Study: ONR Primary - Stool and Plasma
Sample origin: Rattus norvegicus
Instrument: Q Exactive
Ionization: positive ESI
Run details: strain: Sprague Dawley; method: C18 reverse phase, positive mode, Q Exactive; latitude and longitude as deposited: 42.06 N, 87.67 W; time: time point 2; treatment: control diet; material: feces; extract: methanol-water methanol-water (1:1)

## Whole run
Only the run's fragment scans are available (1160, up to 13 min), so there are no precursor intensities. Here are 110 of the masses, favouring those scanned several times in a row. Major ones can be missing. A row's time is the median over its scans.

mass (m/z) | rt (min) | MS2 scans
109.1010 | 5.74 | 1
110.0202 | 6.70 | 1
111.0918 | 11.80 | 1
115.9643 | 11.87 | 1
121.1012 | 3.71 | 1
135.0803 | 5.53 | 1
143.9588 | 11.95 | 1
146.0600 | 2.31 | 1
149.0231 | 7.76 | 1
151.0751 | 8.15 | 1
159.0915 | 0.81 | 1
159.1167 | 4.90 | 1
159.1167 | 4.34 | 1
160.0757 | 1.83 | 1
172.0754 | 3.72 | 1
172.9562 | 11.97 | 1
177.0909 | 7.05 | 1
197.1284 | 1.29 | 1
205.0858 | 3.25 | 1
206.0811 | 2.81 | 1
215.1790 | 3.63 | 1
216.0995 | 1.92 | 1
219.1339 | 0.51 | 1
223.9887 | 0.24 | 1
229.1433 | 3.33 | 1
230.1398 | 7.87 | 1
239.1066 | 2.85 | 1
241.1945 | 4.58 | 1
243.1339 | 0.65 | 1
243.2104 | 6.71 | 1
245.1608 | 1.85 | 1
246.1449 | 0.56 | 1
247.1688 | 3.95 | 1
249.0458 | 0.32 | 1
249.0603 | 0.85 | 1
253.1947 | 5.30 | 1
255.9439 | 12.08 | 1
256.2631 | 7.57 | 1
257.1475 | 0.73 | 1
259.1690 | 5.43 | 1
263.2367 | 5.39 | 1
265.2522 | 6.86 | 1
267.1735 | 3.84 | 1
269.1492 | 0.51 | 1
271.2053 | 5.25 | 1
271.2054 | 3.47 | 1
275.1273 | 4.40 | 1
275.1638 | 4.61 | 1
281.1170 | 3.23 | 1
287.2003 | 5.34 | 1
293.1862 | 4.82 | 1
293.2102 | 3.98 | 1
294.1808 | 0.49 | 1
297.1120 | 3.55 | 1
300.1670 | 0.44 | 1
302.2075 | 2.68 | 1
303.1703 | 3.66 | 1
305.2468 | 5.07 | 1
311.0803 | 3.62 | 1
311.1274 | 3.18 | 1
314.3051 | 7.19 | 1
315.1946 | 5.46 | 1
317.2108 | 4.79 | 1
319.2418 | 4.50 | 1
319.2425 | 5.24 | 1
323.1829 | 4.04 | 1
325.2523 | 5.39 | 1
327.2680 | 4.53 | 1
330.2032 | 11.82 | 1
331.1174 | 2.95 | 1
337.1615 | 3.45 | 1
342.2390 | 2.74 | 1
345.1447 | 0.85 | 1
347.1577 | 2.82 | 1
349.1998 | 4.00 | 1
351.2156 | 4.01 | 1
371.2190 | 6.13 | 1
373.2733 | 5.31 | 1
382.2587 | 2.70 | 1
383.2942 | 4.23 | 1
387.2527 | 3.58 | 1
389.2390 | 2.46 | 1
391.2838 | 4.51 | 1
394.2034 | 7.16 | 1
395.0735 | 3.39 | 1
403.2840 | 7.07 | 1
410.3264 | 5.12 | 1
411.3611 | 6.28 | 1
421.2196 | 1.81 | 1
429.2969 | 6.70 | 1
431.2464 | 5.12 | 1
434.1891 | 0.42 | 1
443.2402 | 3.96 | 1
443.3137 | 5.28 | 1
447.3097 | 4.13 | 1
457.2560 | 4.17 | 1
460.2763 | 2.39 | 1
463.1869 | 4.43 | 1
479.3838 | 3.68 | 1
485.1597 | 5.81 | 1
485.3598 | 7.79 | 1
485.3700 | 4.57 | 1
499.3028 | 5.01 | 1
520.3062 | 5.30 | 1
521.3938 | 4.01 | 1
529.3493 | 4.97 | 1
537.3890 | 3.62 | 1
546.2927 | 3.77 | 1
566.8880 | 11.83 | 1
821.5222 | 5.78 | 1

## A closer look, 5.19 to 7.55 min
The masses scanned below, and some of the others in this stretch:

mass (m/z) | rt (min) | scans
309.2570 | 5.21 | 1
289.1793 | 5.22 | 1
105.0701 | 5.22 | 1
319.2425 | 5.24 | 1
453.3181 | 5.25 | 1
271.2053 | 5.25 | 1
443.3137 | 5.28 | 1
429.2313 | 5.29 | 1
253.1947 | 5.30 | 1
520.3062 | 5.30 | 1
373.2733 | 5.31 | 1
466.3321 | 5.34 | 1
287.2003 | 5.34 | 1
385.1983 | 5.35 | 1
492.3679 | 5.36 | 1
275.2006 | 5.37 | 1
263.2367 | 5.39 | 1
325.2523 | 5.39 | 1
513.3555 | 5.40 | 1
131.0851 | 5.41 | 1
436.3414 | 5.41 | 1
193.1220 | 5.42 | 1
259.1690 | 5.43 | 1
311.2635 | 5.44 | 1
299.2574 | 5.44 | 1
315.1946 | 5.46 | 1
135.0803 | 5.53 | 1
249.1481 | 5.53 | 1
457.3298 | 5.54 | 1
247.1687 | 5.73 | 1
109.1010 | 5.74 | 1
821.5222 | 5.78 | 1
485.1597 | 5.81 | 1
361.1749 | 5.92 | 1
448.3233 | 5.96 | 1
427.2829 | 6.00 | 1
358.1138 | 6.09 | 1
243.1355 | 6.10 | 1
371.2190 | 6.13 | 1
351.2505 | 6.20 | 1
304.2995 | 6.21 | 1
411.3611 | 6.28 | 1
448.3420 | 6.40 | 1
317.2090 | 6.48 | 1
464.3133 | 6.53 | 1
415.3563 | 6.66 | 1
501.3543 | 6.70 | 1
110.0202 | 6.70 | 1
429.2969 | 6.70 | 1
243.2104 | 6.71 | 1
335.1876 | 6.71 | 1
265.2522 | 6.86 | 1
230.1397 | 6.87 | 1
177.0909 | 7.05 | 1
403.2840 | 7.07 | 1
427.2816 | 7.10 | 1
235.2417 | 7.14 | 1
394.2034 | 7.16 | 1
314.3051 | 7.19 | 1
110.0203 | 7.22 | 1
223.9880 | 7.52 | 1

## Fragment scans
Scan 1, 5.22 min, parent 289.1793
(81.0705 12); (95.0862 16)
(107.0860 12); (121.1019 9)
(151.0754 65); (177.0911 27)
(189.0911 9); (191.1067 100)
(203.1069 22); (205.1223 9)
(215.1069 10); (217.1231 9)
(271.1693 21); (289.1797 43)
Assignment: Composition C18H25O3+; not identified further. (p = 0.99).
Assigned peaks:
- 289.1797 C18H25O3+ (precursor)
- 271.1693 C18H23O2+ (loss of H2O)
- 217.1231 C14H17O2+ (loss of C4H8O)
- 215.1069 C14H15O2+ (loss of C4H10O)
- 205.1223 C13H17O2+ (loss of C5H8O)
- 203.1069 C13H15O2+ (loss of C5H10O)
- 191.1067 C12H15O2+ (loss of C6H10O)
- 189.0911 C12H13O2+
- 177.0911 C11H13O2+
- 151.0754 C9H11O2+
- 121.1019 C9H13+
- 107.0860 C8H11+
- 95.0862 C7H11+
- 81.0705 C6H9+

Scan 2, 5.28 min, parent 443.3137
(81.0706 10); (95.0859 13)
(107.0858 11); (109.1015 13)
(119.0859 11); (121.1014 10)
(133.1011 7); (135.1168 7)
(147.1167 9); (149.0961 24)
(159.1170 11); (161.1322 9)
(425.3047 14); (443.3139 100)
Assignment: Ion formula probably C28H43O4+. (p = 0.50).
Assigned peaks:
- 443.3139 C28H43O4+ (precursor)
- 425.3047 C28H41O3+ (loss of H2O)
- 161.1322 C12H17+
- 159.1170 C12H15+
- 149.0961 C10H13O+
- 147.1167 C11H15+
- 135.1168 C10H15+
- 133.1011 C10H13+
- 121.1014 C9H13+
- 119.0859 C9H11+
- 109.1015 C8H13+
- 107.0858 C8H11+
- 95.0859 C7H11+
- 81.0706 C6H9+

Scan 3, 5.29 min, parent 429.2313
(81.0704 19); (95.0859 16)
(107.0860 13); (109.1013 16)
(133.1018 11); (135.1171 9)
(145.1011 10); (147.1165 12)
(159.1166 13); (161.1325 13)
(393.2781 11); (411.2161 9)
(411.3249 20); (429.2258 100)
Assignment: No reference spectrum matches. Formula: undetermined. Low-mass fragments fit 161.1325 C12H17+, 159.1166 C12H15+, 147.1165 C11H15+, 145.1011 C11H13+, 135.1171 C10H15+, 133.1018 C10H13+, 109.1013 C8H13+, 107.0860 C8H11+, 95.0859 C7H11+, 81.0704 C6H9+.

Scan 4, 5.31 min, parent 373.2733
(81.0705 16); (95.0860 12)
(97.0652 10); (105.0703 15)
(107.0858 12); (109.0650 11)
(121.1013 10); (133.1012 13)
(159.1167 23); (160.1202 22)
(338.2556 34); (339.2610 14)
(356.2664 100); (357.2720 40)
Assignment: Ion formula probably C24H37O3+. Possibly formed in the source. Some main peaks are unassigned, so the spectrum may be mixed.

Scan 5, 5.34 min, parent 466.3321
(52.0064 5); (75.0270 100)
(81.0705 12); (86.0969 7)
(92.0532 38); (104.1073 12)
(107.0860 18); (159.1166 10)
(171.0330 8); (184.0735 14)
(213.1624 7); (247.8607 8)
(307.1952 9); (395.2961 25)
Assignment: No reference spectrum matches. Formula: undetermined. Low-mass fragments fit 159.1166 C12H15+, 107.0860 C8H11+, 104.1073 C5H14NO+, 86.0969 C5H12N+, 81.0705 C6H9+.

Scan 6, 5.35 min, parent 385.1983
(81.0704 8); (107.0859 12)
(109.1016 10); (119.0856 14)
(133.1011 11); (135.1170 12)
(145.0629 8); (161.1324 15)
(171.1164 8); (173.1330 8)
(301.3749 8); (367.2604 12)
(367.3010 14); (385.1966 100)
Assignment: Ion formula probably C21H30NaO5+. (p = 0.76).
Assigned peaks:
- 385.1966 C21H30NaO5+ (precursor)
- 173.1330 C13H17+
- 171.1164 C13H15+
- 161.1324 C12H17+
- 145.0629 C8H10NaO+
- 135.1170 C10H15+
- 133.1011 C10H13+
- 119.0856 C9H11+
- 109.1016 C8H13+
- 107.0859 C8H11+
- 81.0704 C6H9+

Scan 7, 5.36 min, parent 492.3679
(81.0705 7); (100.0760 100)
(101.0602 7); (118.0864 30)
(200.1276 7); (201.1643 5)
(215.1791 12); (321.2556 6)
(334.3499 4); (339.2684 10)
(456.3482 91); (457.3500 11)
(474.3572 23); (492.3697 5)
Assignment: Likely Val-DCA, CC(C)C(NC(=O)CCC(C)C1CCC2C3CCC4CC(O)CCC4(C)C3CC(O)C12C)C(=O)O or a close isomer (C29H49NO5, [M+H]+). (p = 0.71). Class: Steroids and steroid derivatives.
Assigned peaks:
- 492.3697 C29H50NO5+ (precursor)
- 474.3572 C29H48NO4+ (loss of H2O)
- 456.3482 C29H46NO3+ (loss of 2 H2O)
- 215.1791 C16H23+
- 201.1643 C15H21+
- 200.1276 C10H18NO3+
- 118.0864 C5H12NO2+
- 101.0602 C5H9O2+
- 100.0760 C5H10NO+
- 81.0705 C6H9+

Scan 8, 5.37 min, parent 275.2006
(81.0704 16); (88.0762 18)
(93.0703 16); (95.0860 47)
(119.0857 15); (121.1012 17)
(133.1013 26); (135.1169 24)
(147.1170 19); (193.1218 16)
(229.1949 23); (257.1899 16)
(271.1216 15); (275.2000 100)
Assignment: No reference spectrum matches. Formula: undetermined. Precursor loses H2O to 257.1899, CH2O2 to 229.1949. Low-mass fragments fit 147.1170 C11H15+, 135.1169 C10H15+, 133.1013 C10H13+, 121.1012 C9H13+, 119.0857 C9H11+, 95.0860 C7H11+, 93.0703 C7H9+, 81.0704 C6H9+.

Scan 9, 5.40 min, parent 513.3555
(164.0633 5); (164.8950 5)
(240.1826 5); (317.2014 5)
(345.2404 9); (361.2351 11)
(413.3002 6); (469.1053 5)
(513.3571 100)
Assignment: Ion formula probably C30H50NaO5+. This scan alone may not settle the call.

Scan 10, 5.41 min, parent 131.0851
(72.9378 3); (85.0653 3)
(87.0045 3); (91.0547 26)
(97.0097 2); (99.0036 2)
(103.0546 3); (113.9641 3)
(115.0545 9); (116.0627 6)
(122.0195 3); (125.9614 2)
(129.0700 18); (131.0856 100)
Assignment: Composition C10H11+; not identified further. (p = 0.94).
Assigned peaks:
- 131.0856 C10H11+ (precursor)
- 116.0627 C9H8+•
- 115.0545 C9H7+ (loss of CH4)
- 103.0546 C8H7+ (loss of C2H4)
- 91.0547 C7H7+ (loss of C3H4)

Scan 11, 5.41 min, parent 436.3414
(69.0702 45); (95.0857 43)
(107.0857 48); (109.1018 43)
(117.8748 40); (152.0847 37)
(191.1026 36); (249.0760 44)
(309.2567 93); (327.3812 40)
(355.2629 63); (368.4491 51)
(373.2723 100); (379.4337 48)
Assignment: Composition C26H46NO4+; not identified further.

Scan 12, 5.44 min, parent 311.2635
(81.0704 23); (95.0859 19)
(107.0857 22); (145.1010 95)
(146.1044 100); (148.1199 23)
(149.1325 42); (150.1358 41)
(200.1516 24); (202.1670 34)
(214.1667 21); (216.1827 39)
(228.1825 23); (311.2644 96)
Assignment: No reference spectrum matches. Formula: undetermined. Low-mass fragments fit 107.0857 C8H11+, 95.0859 C7H11+, 81.0704 C6H9+.

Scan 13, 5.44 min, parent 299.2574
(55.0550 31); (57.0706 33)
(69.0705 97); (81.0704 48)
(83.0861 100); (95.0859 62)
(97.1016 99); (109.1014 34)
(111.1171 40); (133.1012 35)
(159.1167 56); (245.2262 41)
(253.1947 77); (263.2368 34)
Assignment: Composition C18H35O3+; not identified further. (p = 1.00).
Assigned peaks:
- 263.2368 C18H31O+ (loss of 2 H2O)
- 245.2262 C18H29+ (loss of 3 H2O)
- 159.1167 C12H15+
- 133.1012 C10H13+
- 111.1171 C8H15+
- 109.1014 C8H13+
- 97.1016 C7H13+
- 95.0859 C7H11+
- 83.0861 C6H11+
- 81.0704 C6H9+
- 69.0705 C5H9+
- 57.0706 C4H9+
- 55.0550 C4H7+

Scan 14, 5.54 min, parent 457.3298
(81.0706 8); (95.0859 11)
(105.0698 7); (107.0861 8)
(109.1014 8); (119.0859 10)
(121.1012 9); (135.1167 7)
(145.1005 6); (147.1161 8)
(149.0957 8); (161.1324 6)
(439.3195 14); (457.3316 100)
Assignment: Ion formula probably C29H45O4+. (p = 0.78).
Assigned peaks:
- 457.3316 C29H45O4+ (precursor)
- 439.3195 C29H43O3+ (loss of H2O)
- 161.1324 C12H17+
- 149.0957 C10H13O+
- 147.1161 C11H15+
- 145.1005 C11H13+
- 135.1167 C10H15+
- 121.1012 C9H13+
- 119.0859 C9H11+
- 109.1014 C8H13+
- 107.0861 C8H11+
- 105.0698 C8H9+
- 95.0859 C7H11+
- 81.0706 C6H9+

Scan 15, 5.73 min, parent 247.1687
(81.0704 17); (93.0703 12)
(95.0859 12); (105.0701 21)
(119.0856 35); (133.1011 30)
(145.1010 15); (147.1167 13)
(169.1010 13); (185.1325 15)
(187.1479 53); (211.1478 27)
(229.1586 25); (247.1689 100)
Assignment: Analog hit: 7-methylidene-10-oxo-4-propan-2-ylundec-5-enoic acid | C=C(C=CC(CCC(=O)O)C(C)C)CCC(C)=O | [M+H-H2O]+ | delta +12.0000 | +C. Ion formula C16H23O2+. The formula is firmer than the structure.
Assigned peaks:
- 247.1689 C16H23O2+ (precursor)
- 229.1586 C16H21O+ (loss of H2O)
- 211.1478 C16H19+ (loss of 2 H2O)
- 187.1479 C14H19+ (loss of C2H4O2)
- 185.1325 C14H17+ (loss of C2H6O2)
- 169.1010 C13H13+
- 147.1167 C11H15+
- 145.1010 C11H13+
- 133.1011 C10H13+
- 119.0856 C9H11+
- 105.0701 C8H9+
- 95.0859 C7H11+
- 93.0703 C7H9+
- 81.0704 C6H9+

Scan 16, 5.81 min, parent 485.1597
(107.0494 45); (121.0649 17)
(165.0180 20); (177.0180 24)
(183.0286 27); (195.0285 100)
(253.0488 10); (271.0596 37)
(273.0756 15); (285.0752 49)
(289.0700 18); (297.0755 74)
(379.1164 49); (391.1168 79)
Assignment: Ion C29H25O7+, likely [M+H]+ of C29H24O7; structure open. (p = 1.00). Class: Diarylheptanoids.
Assigned peaks:
- 391.1168 C23H19O6+ (loss of C6H6O)
- 379.1164 C22H19O6+
- 297.0755 C17H13O5+
- 289.0700 C15H13O6+
- 285.0752 C16H13O5+
- 273.0756 C15H13O5+
- 271.0596 C15H11O5+
- 253.0488 C15H9O4+
- 195.0285 C9H7O5+
- 183.0286 C8H7O5+
- 177.0180 C9H5O4+
- 165.0180 C8H5O4+
- 121.0649 C8H9O+
- 107.0494 C7H7O+

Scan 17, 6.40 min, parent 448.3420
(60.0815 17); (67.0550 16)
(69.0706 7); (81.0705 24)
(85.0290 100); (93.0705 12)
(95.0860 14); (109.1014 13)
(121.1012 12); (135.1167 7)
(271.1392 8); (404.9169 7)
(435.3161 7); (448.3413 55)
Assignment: Composition C27H46NO4+; not identified further. (p = 1.00). Class: Fatty Acyls.
Assigned peaks:
- 448.3413 C27H46NO4+ (precursor)
- 135.1167 C10H15+
- 121.1012 C9H13+
- 109.1014 C8H13+
- 95.0860 C7H11+
- 93.0705 C7H9+
- 85.0290 C4H5O2+
- 81.0705 C6H9+
- 69.0706 C5H9+
- 67.0550 C5H7+
- 60.0815 C3H10N+

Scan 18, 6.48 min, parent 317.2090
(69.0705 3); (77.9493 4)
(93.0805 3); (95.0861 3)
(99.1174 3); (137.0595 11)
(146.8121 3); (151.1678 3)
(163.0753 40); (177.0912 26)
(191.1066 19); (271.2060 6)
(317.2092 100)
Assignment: Composition C18H30NaO3+; not identified further. This ion alone may not settle the call. (p = 0.95).
Assigned peaks:
- 317.2092 C18H30NaO3+ (precursor)
- 191.1066 C12H15O2+
- 177.0912 C11H13O2+
- 163.0753 C10H11O2+
- 137.0595 C8H9O2+
- 99.1174 C7H15+
- 95.0861 C7H11+
- 69.0705 C5H9+

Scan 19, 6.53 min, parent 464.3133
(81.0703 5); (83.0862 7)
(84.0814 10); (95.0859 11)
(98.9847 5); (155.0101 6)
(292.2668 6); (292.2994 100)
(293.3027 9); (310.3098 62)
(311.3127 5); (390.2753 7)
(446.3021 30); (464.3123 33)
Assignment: Ion C23H47NO6P+, likely [M+H]+ of C23H46NO6P; structure open. (p = 0.97). Class: Glycerophospholipids.
Structure candidates for C23H46NO6P [M+H]+, most likely first:
- CCCCCC=CCC=CCCCCCCCCNCCOP(=O)(O)OCC(O)CO (in silico) (13%)
- not listed (87%)
Assigned peaks:
- 464.3123 C23H47NO6P+ (precursor)
- 446.3021 C23H45NO5P+ (loss of H2O)
- 310.3098 C20H40NO+
- 292.2994 C20H38N+
- 155.0101 C3H8O5P+
- 98.9847 H4O4P+
- 95.0859 C7H11+
- 84.0814 C5H10N+
- 83.0862 C6H11+
- 81.0703 C6H9+

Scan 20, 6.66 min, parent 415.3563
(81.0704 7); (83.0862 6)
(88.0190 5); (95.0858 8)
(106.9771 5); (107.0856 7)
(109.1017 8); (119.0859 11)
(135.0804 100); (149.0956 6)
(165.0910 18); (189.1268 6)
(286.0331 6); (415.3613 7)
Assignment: Composition C28H47O2+; not identified further. (p = 0.91).
Assigned peaks:
- 415.3613 C28H47O2+ (precursor)
- 189.1268 C13H17O+
- 165.0910 C10H13O2+
- 149.0956 C10H13O+
- 135.0804 C9H11O+
- 119.0859 C9H11+
- 109.1017 C8H13+
- 107.0856 C8H11+
- 95.0858 C7H11+
- 83.0862 C6H11+
- 81.0704 C6H9+

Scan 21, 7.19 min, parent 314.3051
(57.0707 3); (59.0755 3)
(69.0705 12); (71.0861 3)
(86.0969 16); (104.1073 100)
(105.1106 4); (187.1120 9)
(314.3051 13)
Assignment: Ion C19H40NO2+, likely [M+H]+ of C19H39NO2; structure open. (p = 0.98).
Structure candidates for C19H39NO2 [M+H]+, most likely first:
- N-[(2R)-1-hydroxy-3-methylbutan-2-yl]tetradecanamide, CCCCCCCCCCCCCC(=O)NC(CO)C(C)C (16%)
- not listed (84%)
Assigned peaks:
- 314.3051 C19H40NO2+ (precursor)
- 104.1073 C5H14NO+
- 86.0969 C5H12N+
- 69.0705 C5H9+

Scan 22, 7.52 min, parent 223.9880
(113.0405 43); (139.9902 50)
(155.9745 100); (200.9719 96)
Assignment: Reads as inorganic or metal-containing ion. This scan alone may not settle the call. (p = 0.78)

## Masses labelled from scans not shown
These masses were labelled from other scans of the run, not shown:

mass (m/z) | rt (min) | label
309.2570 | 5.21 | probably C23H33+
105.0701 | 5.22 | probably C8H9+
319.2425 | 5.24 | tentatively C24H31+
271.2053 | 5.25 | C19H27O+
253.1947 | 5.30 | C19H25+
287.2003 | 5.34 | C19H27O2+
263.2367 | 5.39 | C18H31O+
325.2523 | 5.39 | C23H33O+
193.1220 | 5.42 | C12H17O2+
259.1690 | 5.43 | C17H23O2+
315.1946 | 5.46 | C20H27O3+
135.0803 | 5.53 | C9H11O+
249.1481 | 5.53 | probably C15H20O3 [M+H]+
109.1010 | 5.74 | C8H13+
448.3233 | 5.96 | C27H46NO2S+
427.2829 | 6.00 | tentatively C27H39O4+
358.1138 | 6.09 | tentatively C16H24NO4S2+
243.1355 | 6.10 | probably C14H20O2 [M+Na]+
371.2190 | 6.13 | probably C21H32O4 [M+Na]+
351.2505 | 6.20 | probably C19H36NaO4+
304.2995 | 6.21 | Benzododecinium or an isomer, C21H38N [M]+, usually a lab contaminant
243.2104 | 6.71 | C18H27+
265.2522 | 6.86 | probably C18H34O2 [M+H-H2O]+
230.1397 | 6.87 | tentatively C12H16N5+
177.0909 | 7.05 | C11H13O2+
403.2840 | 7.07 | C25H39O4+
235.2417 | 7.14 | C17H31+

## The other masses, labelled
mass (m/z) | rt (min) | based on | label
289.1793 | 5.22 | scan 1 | C18H25O3+
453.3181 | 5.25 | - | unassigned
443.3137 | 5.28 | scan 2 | tentatively C28H43O4+
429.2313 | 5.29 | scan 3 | unassigned
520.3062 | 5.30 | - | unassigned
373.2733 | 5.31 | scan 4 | tentatively C24H37O3+ (the spectrum may be mixed)
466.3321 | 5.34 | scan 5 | unassigned
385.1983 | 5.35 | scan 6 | tentatively C21H30NaO5+
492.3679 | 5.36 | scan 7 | likely Val-DCA or an isomer, C29H49NO5 [M+H]+
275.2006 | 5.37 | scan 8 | unassigned
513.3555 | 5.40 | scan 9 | tentatively C30H50NaO5+
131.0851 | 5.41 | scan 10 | C10H11+
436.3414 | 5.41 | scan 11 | probably C26H46NO4+
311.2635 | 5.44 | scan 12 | unassigned
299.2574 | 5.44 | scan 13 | C18H35O3+
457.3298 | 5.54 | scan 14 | tentatively C29H45O4+
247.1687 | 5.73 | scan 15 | C16H23O2+
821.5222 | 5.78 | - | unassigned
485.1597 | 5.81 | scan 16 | probably C29H24O7 [M+H]+
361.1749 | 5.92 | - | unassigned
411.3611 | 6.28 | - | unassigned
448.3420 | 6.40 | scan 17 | C27H46NO4+
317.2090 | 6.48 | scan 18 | probably C18H30NaO3+
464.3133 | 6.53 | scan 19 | probably C23H46NO6P [M+H]+
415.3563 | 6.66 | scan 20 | C28H47O2+
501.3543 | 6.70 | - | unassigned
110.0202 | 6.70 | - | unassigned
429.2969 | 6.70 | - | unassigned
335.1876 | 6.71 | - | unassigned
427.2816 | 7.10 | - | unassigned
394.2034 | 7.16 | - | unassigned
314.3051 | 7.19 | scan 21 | probably C19H39NO2 [M+H]+
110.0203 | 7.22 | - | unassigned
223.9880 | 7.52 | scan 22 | probably an inorganic or metal-containing ion